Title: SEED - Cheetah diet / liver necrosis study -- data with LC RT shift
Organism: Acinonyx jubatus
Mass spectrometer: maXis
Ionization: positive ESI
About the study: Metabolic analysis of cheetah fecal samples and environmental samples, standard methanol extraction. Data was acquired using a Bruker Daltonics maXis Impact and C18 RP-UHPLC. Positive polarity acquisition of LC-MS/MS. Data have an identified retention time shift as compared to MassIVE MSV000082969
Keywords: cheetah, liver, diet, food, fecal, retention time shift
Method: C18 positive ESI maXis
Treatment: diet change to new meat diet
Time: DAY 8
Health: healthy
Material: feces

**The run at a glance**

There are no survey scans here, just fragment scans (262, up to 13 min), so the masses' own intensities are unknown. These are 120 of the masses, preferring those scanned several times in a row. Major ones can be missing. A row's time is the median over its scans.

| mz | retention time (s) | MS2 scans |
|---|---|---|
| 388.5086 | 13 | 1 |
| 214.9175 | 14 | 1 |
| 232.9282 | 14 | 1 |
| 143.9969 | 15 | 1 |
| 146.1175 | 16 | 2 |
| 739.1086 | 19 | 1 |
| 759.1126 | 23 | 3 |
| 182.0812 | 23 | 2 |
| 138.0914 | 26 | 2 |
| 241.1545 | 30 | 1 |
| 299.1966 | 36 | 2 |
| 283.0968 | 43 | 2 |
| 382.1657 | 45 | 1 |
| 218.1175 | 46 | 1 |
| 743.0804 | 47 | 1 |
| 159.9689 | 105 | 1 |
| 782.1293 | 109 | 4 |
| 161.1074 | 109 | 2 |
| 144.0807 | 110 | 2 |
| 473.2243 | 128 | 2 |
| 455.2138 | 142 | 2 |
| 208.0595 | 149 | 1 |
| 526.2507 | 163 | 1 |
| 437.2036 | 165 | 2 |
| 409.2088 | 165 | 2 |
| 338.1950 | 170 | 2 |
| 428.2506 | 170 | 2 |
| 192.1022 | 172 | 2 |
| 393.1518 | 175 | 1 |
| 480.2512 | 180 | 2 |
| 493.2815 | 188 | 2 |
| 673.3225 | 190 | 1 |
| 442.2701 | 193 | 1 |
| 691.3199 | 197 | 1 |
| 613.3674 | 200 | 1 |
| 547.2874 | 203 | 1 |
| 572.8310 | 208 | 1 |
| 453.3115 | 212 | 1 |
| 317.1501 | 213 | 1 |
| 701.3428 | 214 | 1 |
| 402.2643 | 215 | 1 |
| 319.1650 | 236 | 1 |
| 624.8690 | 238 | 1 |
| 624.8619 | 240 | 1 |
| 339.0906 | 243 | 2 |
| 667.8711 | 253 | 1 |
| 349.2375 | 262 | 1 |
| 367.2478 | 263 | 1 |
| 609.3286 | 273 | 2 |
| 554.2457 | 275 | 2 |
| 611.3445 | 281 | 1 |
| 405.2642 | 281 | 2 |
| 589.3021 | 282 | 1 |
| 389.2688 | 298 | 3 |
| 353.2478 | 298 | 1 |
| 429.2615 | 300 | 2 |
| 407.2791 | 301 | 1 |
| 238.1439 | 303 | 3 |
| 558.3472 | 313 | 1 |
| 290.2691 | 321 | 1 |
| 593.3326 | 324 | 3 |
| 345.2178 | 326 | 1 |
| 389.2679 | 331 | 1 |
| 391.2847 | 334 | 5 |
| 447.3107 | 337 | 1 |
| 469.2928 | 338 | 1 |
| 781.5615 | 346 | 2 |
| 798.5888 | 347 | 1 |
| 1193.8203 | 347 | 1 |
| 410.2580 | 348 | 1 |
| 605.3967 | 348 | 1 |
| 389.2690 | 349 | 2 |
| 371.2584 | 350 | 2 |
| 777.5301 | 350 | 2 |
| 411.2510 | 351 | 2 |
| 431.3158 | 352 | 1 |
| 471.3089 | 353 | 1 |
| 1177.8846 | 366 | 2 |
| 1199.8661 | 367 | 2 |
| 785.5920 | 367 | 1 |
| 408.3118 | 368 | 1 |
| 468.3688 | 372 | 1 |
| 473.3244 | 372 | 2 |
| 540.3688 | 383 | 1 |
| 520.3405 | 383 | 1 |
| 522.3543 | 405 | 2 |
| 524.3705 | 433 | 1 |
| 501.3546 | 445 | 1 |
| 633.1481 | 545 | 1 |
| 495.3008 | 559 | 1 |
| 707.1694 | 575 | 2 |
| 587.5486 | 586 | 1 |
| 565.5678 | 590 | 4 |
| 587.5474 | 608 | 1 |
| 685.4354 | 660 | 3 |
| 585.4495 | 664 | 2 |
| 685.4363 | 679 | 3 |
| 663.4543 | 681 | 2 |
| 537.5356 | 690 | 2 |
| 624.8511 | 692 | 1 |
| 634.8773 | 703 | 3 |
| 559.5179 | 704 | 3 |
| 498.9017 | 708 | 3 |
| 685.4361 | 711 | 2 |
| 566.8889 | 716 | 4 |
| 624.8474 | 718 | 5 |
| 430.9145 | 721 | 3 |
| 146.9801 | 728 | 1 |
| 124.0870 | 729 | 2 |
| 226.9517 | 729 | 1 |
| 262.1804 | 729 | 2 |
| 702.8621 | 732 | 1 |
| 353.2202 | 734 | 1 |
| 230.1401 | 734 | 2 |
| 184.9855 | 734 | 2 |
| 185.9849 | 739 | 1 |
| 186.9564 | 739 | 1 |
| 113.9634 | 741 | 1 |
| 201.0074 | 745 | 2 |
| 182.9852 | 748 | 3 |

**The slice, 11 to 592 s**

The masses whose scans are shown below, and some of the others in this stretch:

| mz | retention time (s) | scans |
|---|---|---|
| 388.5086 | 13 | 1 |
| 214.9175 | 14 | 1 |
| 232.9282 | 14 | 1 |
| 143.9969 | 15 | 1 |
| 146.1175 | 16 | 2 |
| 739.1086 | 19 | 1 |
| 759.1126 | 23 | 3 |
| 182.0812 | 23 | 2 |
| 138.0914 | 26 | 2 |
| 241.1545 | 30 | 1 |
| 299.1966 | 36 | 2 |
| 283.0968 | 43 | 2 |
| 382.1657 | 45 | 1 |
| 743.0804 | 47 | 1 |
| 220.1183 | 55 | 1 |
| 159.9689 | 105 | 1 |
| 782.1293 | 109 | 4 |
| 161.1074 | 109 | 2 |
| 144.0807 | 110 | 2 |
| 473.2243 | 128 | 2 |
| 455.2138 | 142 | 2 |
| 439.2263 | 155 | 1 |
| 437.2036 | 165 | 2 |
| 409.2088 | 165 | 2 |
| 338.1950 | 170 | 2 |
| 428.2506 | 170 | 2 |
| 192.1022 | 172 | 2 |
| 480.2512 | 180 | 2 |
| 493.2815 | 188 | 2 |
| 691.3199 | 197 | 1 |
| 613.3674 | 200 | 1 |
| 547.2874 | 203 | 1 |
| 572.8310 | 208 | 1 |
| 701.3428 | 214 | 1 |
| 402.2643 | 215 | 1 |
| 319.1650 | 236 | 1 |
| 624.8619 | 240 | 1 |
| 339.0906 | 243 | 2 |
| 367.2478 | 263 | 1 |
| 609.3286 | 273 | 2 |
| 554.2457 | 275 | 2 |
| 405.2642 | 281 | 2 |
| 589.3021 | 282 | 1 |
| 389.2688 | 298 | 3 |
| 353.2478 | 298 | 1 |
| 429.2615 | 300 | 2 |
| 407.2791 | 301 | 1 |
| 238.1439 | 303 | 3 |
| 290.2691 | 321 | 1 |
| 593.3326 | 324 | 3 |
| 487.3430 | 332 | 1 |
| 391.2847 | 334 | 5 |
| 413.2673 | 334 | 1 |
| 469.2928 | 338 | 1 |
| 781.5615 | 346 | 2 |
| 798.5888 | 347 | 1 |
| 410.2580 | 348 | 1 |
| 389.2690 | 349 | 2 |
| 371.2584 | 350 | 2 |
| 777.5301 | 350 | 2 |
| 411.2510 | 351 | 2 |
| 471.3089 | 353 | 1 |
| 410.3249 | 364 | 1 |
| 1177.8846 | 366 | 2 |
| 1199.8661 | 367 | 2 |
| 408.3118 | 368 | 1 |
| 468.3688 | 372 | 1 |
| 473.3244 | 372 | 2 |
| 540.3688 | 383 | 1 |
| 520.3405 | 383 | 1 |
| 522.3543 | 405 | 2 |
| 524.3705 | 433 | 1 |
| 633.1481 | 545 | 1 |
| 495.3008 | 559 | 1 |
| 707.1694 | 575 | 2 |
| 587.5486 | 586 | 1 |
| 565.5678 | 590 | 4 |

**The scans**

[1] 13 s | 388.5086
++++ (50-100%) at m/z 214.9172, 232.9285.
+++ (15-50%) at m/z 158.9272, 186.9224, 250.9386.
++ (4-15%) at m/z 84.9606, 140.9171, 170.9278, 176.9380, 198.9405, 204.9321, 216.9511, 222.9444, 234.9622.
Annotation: Reads as inorganic or metal-containing ion.

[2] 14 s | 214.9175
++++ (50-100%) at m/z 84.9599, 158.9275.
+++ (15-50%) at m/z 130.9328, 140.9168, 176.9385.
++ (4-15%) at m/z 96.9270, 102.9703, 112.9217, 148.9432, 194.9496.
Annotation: Reads as inorganic or metal-containing ion.

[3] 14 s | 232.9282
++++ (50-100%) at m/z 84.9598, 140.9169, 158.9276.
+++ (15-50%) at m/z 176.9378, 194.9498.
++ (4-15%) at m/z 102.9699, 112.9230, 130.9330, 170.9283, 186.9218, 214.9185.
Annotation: Reads as inorganic or metal-containing ion.

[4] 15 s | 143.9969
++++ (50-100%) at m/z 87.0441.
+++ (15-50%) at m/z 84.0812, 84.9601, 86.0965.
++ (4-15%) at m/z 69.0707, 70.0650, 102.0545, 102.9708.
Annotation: No confident formula. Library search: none.

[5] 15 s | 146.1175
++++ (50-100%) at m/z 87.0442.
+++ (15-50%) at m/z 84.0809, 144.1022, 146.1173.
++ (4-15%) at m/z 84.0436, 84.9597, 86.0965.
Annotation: [M]+ of C7H16NO2; best candidate, uncertain: Acetylcholine, CC(=O)OCC[N+](C)(C)C.
Peak assignments:
- 84.0436 = C4H6NO+
- 84.0809 = C5H10N+ loss of C2H6O2
- 86.0965 = C5H12N+ loss of C2H4O2
- 87.0442 = C4H7O2+ loss of C3H9N
- 146.1173 = C7H16NO2+ precursor
Chance of each structure for C7H16NO2 [M]+:
- Acetylcholine, CC(=O)OCC[N+](C)(C)C: 0.56
- Deoxycarnitine, C[N+](C)(C)CCCC(=O)O: 0.09
- something else: 0.35

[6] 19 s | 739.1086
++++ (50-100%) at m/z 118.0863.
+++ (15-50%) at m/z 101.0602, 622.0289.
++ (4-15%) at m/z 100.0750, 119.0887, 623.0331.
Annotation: Low-mass fragments fit 118.0863 C5H12NO2+, 101.0602 C5H9O2+. No confident formula. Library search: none.

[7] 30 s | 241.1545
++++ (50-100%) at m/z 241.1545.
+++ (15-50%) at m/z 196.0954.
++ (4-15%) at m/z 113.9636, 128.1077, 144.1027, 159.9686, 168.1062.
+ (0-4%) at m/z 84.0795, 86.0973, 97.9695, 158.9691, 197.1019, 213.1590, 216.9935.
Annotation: The ion is C12H21N2O3+. This scan alone may not settle the call.

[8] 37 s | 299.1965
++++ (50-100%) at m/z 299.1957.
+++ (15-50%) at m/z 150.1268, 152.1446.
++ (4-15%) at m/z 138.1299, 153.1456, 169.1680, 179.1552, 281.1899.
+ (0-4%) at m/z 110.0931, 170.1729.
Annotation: Best ion formula, uncertain: C15H27N2O4+. This scan alone may not settle the call.

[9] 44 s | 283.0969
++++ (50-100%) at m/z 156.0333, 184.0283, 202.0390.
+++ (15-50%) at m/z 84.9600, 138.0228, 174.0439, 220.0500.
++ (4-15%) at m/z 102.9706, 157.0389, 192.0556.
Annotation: Reads as calcium adduct ion (CaC11H19N2O4+).

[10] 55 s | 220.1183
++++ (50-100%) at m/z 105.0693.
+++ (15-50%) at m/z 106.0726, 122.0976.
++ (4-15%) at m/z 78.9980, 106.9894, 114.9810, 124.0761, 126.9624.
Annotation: Best ion formula, uncertain: C9H18NO5+. This scan alone may not settle the call.
Peak assignments:
- 105.0693 = C8H9+
- 124.0761 = C7H10NO+

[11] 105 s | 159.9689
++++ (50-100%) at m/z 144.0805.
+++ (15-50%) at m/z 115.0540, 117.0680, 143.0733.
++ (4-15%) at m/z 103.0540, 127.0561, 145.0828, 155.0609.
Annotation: No confident formula. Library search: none.

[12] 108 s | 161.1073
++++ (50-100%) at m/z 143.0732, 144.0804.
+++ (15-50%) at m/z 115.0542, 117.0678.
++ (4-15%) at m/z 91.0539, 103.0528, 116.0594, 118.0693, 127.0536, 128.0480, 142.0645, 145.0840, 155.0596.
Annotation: [M+H]+ of C10H12N2, probably Tryptamine, NCCc1c[nH]c2ccccc12.
Peak assignments:
- 91.0539 = C7H7+ loss of C3H6N2
- 115.0542 = C9H7+ loss of CH6N2
- 143.0732 = C10H9N+•
- 144.0804 = C10H10N+ loss of NH3
Chance of each structure for C10H12N2 [M+H]+:
- Tryptamine, NCCc1c[nH]c2ccccc12: 0.83
- something else: 0.17

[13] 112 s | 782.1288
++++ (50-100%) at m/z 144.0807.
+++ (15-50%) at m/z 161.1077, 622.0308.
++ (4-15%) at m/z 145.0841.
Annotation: Low-mass fragments fit 161.1077 C10H13N2+, 144.0807 C10H10N+. No confident formula. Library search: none.

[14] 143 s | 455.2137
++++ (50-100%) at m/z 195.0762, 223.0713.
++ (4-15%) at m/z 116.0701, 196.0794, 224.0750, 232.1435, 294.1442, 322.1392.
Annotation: Best ion formula, uncertain: C20H31N4O8+. This ion alone may not settle the call.
Peak assignments:
- 116.0701 = C5H10NO2+
- 195.0762 = C9H11N2O3+
- 223.0713 = C10H11N2O4+
- 232.1435 = C13H18N3O+
- 294.1442 = C14H20N3O4+
- 322.1392 = C15H20N3O5+

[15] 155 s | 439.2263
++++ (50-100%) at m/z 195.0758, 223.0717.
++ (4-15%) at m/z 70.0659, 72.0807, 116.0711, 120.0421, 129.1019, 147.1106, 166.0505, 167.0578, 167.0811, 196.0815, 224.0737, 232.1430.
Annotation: Low-mass fragments fit 116.0711 C5H10NO2+, 72.0807 C4H10N+. No confident formula. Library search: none.

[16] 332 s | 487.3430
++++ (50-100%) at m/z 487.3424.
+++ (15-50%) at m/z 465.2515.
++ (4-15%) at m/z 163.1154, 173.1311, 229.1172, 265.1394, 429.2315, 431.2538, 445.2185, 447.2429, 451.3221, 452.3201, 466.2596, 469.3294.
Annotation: Best ion formula, uncertain: C30H47O5+.

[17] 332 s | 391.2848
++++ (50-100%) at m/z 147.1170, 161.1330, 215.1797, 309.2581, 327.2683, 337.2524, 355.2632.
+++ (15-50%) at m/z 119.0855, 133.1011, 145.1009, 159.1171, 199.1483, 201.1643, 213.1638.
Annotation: C24H38O4, seen as [M+H]+. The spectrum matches 12-Ketolithocholic acid, CC(CCC(=O)O)C1CCC2C3CCC4CC(O)CCC4(C)C3CC(=O)C12C (MSI level 2). Stereochemistry is not determined.
Peak assignments:
- 119.0855 = C9H11+
- 133.1011 = C10H13+
- 145.1009 = C11H13+
- 147.1170 = C11H15+
- 159.1171 = C12H15+
- 161.1330 = C12H17+
- 199.1483 = C15H19+
- 201.1643 = C15H21+
- 213.1638 = C16H21+
- 215.1797 = C16H23+
- 309.2581 = C23H33+
- 327.2683 = C23H35O+ loss of CH2O2 + H2O
- 337.2524 = C24H33O+ loss of 3 H2O
- 355.2632 = C24H35O2+ loss of 2 H2O

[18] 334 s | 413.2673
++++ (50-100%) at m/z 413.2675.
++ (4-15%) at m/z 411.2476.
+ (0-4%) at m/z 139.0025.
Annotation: Appears at about the same time as scan 17, and together they fit one molecule, C24H38O4, as [M+H]+ there and [M+Na]+ here. The ion is then C24H38NaO4+.

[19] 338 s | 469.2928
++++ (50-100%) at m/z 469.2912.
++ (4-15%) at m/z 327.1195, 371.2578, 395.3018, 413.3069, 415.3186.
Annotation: Best ion formula, uncertain: C27H42NaO5+. This scan alone may not settle the call.

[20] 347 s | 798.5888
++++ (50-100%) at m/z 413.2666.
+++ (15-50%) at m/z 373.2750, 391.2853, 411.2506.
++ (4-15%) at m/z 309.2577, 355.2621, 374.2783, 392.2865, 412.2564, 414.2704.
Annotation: Best ion formula, uncertain: C48H80NO8+. This ion alone may not settle the call.
Peak assignments:
- 309.2577 = C23H33+
- 355.2621 = C24H35O2+
- 373.2750 = C24H37O3+
- 391.2853 = C24H39O4+
- 413.2666 = C26H37O4+

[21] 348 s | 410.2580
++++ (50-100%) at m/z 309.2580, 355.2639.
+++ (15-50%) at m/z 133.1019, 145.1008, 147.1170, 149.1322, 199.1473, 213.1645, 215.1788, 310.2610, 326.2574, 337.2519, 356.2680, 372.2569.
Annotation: Low-mass fragments fit 149.1322 C11H17+, 147.1170 C11H15+, 145.1008 C11H13+, 133.1019 C10H13+. No confident formula. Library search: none.

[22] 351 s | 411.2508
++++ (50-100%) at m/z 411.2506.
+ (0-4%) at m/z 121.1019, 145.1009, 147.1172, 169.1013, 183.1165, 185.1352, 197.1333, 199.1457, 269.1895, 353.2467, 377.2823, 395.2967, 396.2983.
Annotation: Likely formula C24H36O4 ([M+Na]+, ion C24H36NaO4+). This scan alone may not settle the call.
Peak assignments:
- 121.1019 = C9H13+
- 145.1009 = C11H13+
- 147.1172 = C11H15+
- 169.1013 = C13H13+
- 183.1165 = C14H15+
- 197.1333 = C15H17+
- 269.1895 = C19H25O+
- 353.2467 = C24H33O2+
- 411.2506 = C24H36NaO4+ precursor
Chance of each structure for C24H36O4 [M+Na]+:
- 3,12-Diketocholanic acid, CC(CCC(=O)O)C1CCC2C3CCC4CC(=O)CCC4(C)C3CC(=O)C12C: 0.32
- 7alpha-hydroxy-3-oxochol-4-en-24-oate, CC(CCC(=O)O)C1CCC2C3C(O)CC4=CC(=O)CCC4(C)C3CCC12C: 0.13
- 3,6-Diketocholanic acid, CC(CCC(=O)O)C1CCC2C3CC(=O)C4CC(=O)CCC4(C)C3CCC12C: 0.07
- CC(CCC(=O)O)C1CC(=O)C2=C3CCC4CC(O)CCC4(C)C3CCC21C: 0.04
- something else: 0.44

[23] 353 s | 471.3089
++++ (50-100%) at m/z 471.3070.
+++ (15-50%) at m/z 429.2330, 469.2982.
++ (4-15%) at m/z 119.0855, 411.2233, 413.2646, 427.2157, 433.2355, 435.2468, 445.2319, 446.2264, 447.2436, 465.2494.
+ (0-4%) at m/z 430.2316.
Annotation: The ion is C27H44NaO5+. This ion alone may not settle the call.

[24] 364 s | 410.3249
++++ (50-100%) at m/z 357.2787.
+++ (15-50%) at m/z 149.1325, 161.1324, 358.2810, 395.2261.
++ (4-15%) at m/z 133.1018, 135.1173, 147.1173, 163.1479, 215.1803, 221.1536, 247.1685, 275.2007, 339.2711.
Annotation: Likely Deoxycholic acid, CC(CCC(=O)O)C1CCC2C3CCC4CC(O)CCC4(C)C3CC(O)C12C or a close isomer (C24H40O4, [M+NH4]+).
Peak assignments:
- 133.1018 = C10H13+
- 135.1173 = C10H15+
- 147.1173 = C11H15+
- 149.1325 = C11H17+
- 161.1324 = C12H17+
- 163.1479 = C12H19+
- 221.1536 = C14H21O2+
- 357.2787 = C24H37O2+ loss of 2 H2O + NH3
Chance of each structure for C24H40O4 [M+NH4]+:
- Deoxycholic acid, CC(CCC(=O)O)C1CCC2C3CCC4CC(O)CCC4(C)C3CC(O)C12C: 0.40
- Hyodeoxycholic acid, CC(CCC(=O)O)C1CCC2C3CC(O)C4CC(O)CCC4(C)C3CCC12C: 0.08
- ChenoDeoxyCholic acid, CC(CCC(=O)O)C1CCC2C3C(O)CC4CC(O)CCC4(C)C3CCC12C: 0.08
- CC(CCC(=O)O)C1CCC2C3CCC4CC(O)CCC4(C)C3C(O)CC12C: 0.04
- 11beta,12beta-Dihydroxy-5beta-cholan-24-oic Acid, CC(CCC(=O)O)C1CCC2C3CCC4CCCCC4(C)C3C(O)C(O)C12C: 0.04
- something else: 0.36

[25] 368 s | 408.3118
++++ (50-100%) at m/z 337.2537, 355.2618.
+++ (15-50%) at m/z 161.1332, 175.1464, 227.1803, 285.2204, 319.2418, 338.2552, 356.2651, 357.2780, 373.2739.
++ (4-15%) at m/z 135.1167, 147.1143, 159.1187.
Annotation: [M+NH4]+ of C24H38O4; a weak lead is 7alpha-hydroxy-3-oxo-5beta-cholan-24-oate, CC(CCC(=O)O)C1CCC2C3C(O)CC4CC(=O)CCC4(C)C3CCC12C or something close to it. This scan alone may not settle the call.
Peak assignments:
- 135.1167 = C10H15+
- 161.1332 = C12H17+
- 319.2418 = C24H31+
- 337.2537 = C24H33O+
- 355.2618 = C24H35O2+ loss of 2 H2O + NH3
- 373.2739 = C24H37O3+ loss of H2O + NH3

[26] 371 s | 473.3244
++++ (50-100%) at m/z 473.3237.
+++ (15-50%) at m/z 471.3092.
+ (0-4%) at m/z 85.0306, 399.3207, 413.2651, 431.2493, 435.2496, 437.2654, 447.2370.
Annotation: Likely formula C27H46O5 ([M+Na]+, ion C27H46NaO5+).

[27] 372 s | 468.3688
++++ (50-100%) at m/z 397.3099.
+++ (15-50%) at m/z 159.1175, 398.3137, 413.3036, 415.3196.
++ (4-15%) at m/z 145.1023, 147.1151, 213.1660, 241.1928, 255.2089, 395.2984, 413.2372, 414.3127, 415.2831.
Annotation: Appears at about the same time as scan 26, and the two masses fit one molecule, C27H46O5, as [M+Na]+ there and [M+NH4]+ here. Likely trihydroxycholestanoic acid, CC(CCCC(C)C1CCC2C3C(O)CC4CC(O)CCC4(C)C3CC(O)C12C)C(=O)O or a close isomer (C27H46O5, [M+NH4]+).
Peak assignments:
- 159.1175 = C12H15+
- 397.3099 = C27H41O2+
- 415.3196 = C27H43O3+ loss of 2 H2O + NH3
Chance of each structure for C27H46O5 [M+NH4]+:
- trihydroxycholestanoic acid, CC(CCCC(C)C1CCC2C3C(O)CC4CC(O)CCC4(C)C3CC(O)C12C)C(=O)O: 0.28
- CCCC1C(O)C2C(CC(O)C3(C)C(C(C)CCC(=O)O)CCC23)C2(C)CCC(O)CC12: 0.11
- 1beta,3alpha,7alpha-trihydroxy-5beta-cholestan-26-oic acid, CC(CCCC(C)C1CCC2C3C(O)CC4CC(O)CC(O)C4(C)C3CCC12C)C(=O)O: 0.06
- CC(CCCC(C)C1CC(O)C2C3C(O)CC4CC(O)CCC4(C)C3CCC12C)C(=O)O: 0.05
- 3alpha,7alpha,24-trihydroxy-5beta-cholestan-26-oic acid, CC(CCC(O)C(C)C(=O)O)C1CCC2C3C(O)CC4CC(O)CCC4(C)C3CCC12C: 0.05
- something else: 0.45

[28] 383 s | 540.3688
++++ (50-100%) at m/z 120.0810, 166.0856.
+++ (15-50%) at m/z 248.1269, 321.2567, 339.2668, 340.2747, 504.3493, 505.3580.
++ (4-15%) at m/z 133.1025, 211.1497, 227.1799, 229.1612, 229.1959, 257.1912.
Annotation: [M+H]+ of C33H49NO5, probably Phe-DCA, CC(CCC(=O)NC(Cc1ccccc1)C(=O)O)C1CCC2C3CCC4CC(O)CCC4(C)C3CC(O)C12C. Likely class: Steroids and steroid derivatives.
Peak assignments:
- 120.0810 = C8H10N+ phenylalanine immonium
- 166.0856 = C9H12NO2+ (*NC(Cc1ccccc1)C(=O)O)
- 227.1799 = C17H23+
- 229.1959 = C17H25+
- 248.1269 = C14H18NO3+ (*C(C)CCC(=O)NC(Cc1ccccc1)C(=O)O)
- 321.2567 = C24H33+
- 339.2668 = C24H35O+
- 340.2747 = C24H36O+•
- 504.3493 = C33H46NO3+ loss of 2 H2O
Chance of each structure for C33H49NO5 [M+H]+:
- Phe-DCA, CC(CCC(=O)NC(Cc1ccccc1)C(=O)O)C1CCC2C3CCC4CC(O)CCC4(C)C3CC(O)C12C: 0.71
- Phenylalanine conjugated chenodeoxycholic acid, CC(CCC(=O)NC(Cc1ccccc1)C(=O)O)C1CCC2C3C(O)CC4CC(O)CCC4(C)C3CCC12C: 0.04
- something else: 0.25

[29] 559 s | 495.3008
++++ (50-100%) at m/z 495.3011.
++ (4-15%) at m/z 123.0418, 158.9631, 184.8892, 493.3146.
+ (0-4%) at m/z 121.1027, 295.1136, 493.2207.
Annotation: Best ion formula, uncertain: C33H39N2O2+. This scan alone may not settle the call.

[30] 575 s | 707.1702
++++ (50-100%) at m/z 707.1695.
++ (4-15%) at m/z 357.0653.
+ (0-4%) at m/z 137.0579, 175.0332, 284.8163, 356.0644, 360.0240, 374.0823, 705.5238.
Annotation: Reads as siloxane background ion. This scan alone may not settle the call.

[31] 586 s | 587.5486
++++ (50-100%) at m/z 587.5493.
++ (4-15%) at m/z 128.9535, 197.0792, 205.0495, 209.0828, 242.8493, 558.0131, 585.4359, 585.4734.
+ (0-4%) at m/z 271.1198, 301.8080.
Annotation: The ion is C36H72N2NaO2+. This ion alone may not settle the call.

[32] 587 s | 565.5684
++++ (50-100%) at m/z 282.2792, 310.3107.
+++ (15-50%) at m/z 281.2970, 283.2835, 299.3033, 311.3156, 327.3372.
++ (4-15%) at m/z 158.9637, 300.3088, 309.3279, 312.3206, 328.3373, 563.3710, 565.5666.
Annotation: Best ion formula, uncertain: C36H73N2O2+. This spectrum alone may not be enough to confirm it.
Peak assignments:
- 282.2792 = C18H36NO+
- 310.3107 = C20H40NO+
- 327.3372 = C20H43N2O+
- 565.5666 = C36H73N2O2+ precursor
Chance of each structure for C36H72N2O2 [M+H]+:
- N-[2-(hexadecanoylamino)ethyl]octadecanamide, CCCCCCCCCCCCCCCCCC(=O)NCCNC(=O)CCCCCCCCCCCCCCC: 0.10
- CCCCCCCCCCCCCCCC(=O)NCCN(CC)C(=O)CCCCCCCCCCCCCCC (in silico): 0.04
- something else: 0.86

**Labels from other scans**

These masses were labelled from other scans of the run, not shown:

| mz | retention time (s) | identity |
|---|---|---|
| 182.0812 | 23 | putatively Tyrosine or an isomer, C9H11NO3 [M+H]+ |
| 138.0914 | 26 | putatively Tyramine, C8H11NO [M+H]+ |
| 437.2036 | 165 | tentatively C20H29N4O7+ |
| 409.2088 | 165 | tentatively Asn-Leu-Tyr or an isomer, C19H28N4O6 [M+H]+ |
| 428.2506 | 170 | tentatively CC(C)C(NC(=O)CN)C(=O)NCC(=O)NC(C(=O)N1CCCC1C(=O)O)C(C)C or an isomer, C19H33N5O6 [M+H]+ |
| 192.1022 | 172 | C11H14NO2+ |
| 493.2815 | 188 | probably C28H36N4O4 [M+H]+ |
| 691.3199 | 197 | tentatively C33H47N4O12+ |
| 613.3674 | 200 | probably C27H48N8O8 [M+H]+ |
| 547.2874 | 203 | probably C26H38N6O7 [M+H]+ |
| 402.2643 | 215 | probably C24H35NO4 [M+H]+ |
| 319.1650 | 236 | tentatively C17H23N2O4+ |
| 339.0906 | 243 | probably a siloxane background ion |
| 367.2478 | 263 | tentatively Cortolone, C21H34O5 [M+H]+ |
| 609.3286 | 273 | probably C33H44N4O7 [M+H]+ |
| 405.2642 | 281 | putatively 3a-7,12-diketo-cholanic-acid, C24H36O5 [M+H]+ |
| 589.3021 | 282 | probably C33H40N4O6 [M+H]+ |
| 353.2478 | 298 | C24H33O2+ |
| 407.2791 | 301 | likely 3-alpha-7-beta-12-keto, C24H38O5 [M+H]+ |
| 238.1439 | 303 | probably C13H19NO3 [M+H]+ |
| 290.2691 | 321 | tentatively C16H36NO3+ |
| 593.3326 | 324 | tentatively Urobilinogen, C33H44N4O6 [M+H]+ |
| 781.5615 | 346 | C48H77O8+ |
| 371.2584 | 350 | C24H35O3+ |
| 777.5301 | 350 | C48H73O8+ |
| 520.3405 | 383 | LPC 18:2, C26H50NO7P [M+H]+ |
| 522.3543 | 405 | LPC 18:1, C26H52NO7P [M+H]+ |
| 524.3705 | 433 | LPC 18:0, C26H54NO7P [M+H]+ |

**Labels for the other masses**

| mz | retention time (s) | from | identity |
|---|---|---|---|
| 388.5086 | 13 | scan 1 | probably an inorganic or metal-containing ion |
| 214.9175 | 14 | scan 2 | probably an inorganic or metal-containing ion |
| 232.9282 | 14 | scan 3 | probably an inorganic or metal-containing ion |
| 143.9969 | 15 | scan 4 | unassigned |
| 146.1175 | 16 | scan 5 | tentatively Acetylcholine, C7H16NO2 [M]+ |
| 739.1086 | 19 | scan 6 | unassigned |
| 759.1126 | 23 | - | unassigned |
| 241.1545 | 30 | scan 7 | probably C12H21N2O3+ |
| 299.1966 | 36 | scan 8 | tentatively C15H27N2O4+ |
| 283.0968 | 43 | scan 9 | probably a calcium adduct ion |
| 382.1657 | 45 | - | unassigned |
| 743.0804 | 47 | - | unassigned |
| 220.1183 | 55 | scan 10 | tentatively C9H18NO5+ |
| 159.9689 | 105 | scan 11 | unassigned |
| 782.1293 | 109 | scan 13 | unassigned |
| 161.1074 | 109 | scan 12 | likely Tryptamine, C10H12N2 [M+H]+ |
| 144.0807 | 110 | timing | probably [M+H-NH3]+ of the molecule that gives 161.1074 (likely Tryptamine) |
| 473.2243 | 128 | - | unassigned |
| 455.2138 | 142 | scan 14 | tentatively C20H31N4O8+ |
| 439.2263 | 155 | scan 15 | unassigned |
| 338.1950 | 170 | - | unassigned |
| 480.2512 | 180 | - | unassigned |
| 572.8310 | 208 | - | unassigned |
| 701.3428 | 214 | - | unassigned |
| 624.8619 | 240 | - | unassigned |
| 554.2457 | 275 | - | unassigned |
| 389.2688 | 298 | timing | probably [M+H-H2O]+ of the molecule that gives 407.2791 (likely 3-alpha-7-beta-12-keto) |
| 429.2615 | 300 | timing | probably [M+Na]+ of the molecule that gives 407.2791 (likely 3-alpha-7-beta-12-keto) |
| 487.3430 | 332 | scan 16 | tentatively C30H47O5+ |
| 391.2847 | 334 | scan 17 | putatively 12-Ketolithocholic acid, C24H38O4 [M+H]+ |
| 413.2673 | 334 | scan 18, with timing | probably [M+Na]+ of the molecule that gives 391.2847 (putatively 12-Ketolithocholic acid) |
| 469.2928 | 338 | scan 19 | tentatively C27H42NaO5+ |
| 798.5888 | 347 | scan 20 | tentatively C48H80NO8+ |
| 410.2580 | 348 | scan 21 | unassigned |
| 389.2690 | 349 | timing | probably [M+H]+ of the molecule that gives 411.2510 (C24H36O4) |
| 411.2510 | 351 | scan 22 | probably C24H36O4 [M+Na]+ |
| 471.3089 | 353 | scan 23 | probably C27H44NaO5+ |
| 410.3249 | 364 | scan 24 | likely Deoxycholic acid or an isomer, C24H40O4 [M+NH4]+ |
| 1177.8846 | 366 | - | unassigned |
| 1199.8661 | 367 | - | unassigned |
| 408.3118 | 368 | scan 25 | tentatively 7alpha-hydroxy-3-oxo-5beta-cholan-24-oate or an isomer, C24H38O4 [M+NH4]+ |
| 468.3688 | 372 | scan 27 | likely trihydroxycholestanoic acid or an isomer, C27H46O5 [M+NH4]+ |
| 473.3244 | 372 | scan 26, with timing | probably [M+Na]+ of the molecule that gives 468.3688 (likely trihydroxycholestanoic acid or an isomer) |
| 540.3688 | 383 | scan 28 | likely Phe-DCA, C33H49NO5 [M+H]+ |
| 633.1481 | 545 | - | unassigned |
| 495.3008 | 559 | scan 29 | tentatively C33H39N2O2+ |
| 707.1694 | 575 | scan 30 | probably a siloxane background ion |
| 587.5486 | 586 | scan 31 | probably C36H72N2NaO2+ |
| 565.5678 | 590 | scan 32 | tentatively C36H73N2O2+ |

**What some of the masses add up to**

- At 109 s, 2 masses probably come from one molecule, likely Tryptamine (C10H12N2): 161.1074 [M+H]+ and 144.0807 [M+H-NH3]+.
- At 301 s, 3 masses probably come from one molecule, likely 3-alpha-7-beta-12-keto (C24H38O5): 407.2791 [M+H]+, 429.2615 [M+Na]+ and 389.2688 [M+H-H2O]+.
- At 334 s, 2 masses probably come from one molecule, putatively 12-Ketolithocholic acid (C24H38O4): 391.2847 [M+H]+ and 413.2673 [M+Na]+.
- At 351 s, 2 masses probably come from one molecule, C24H36O4: 411.2510 [M+Na]+ and 389.2690 [M+H]+.
- At 372 s, 2 masses probably come from one molecule, likely trihydroxycholestanoic acid or an isomer (C27H46O5): 468.3688 [M+NH4]+ and 473.3244 [M+Na]+.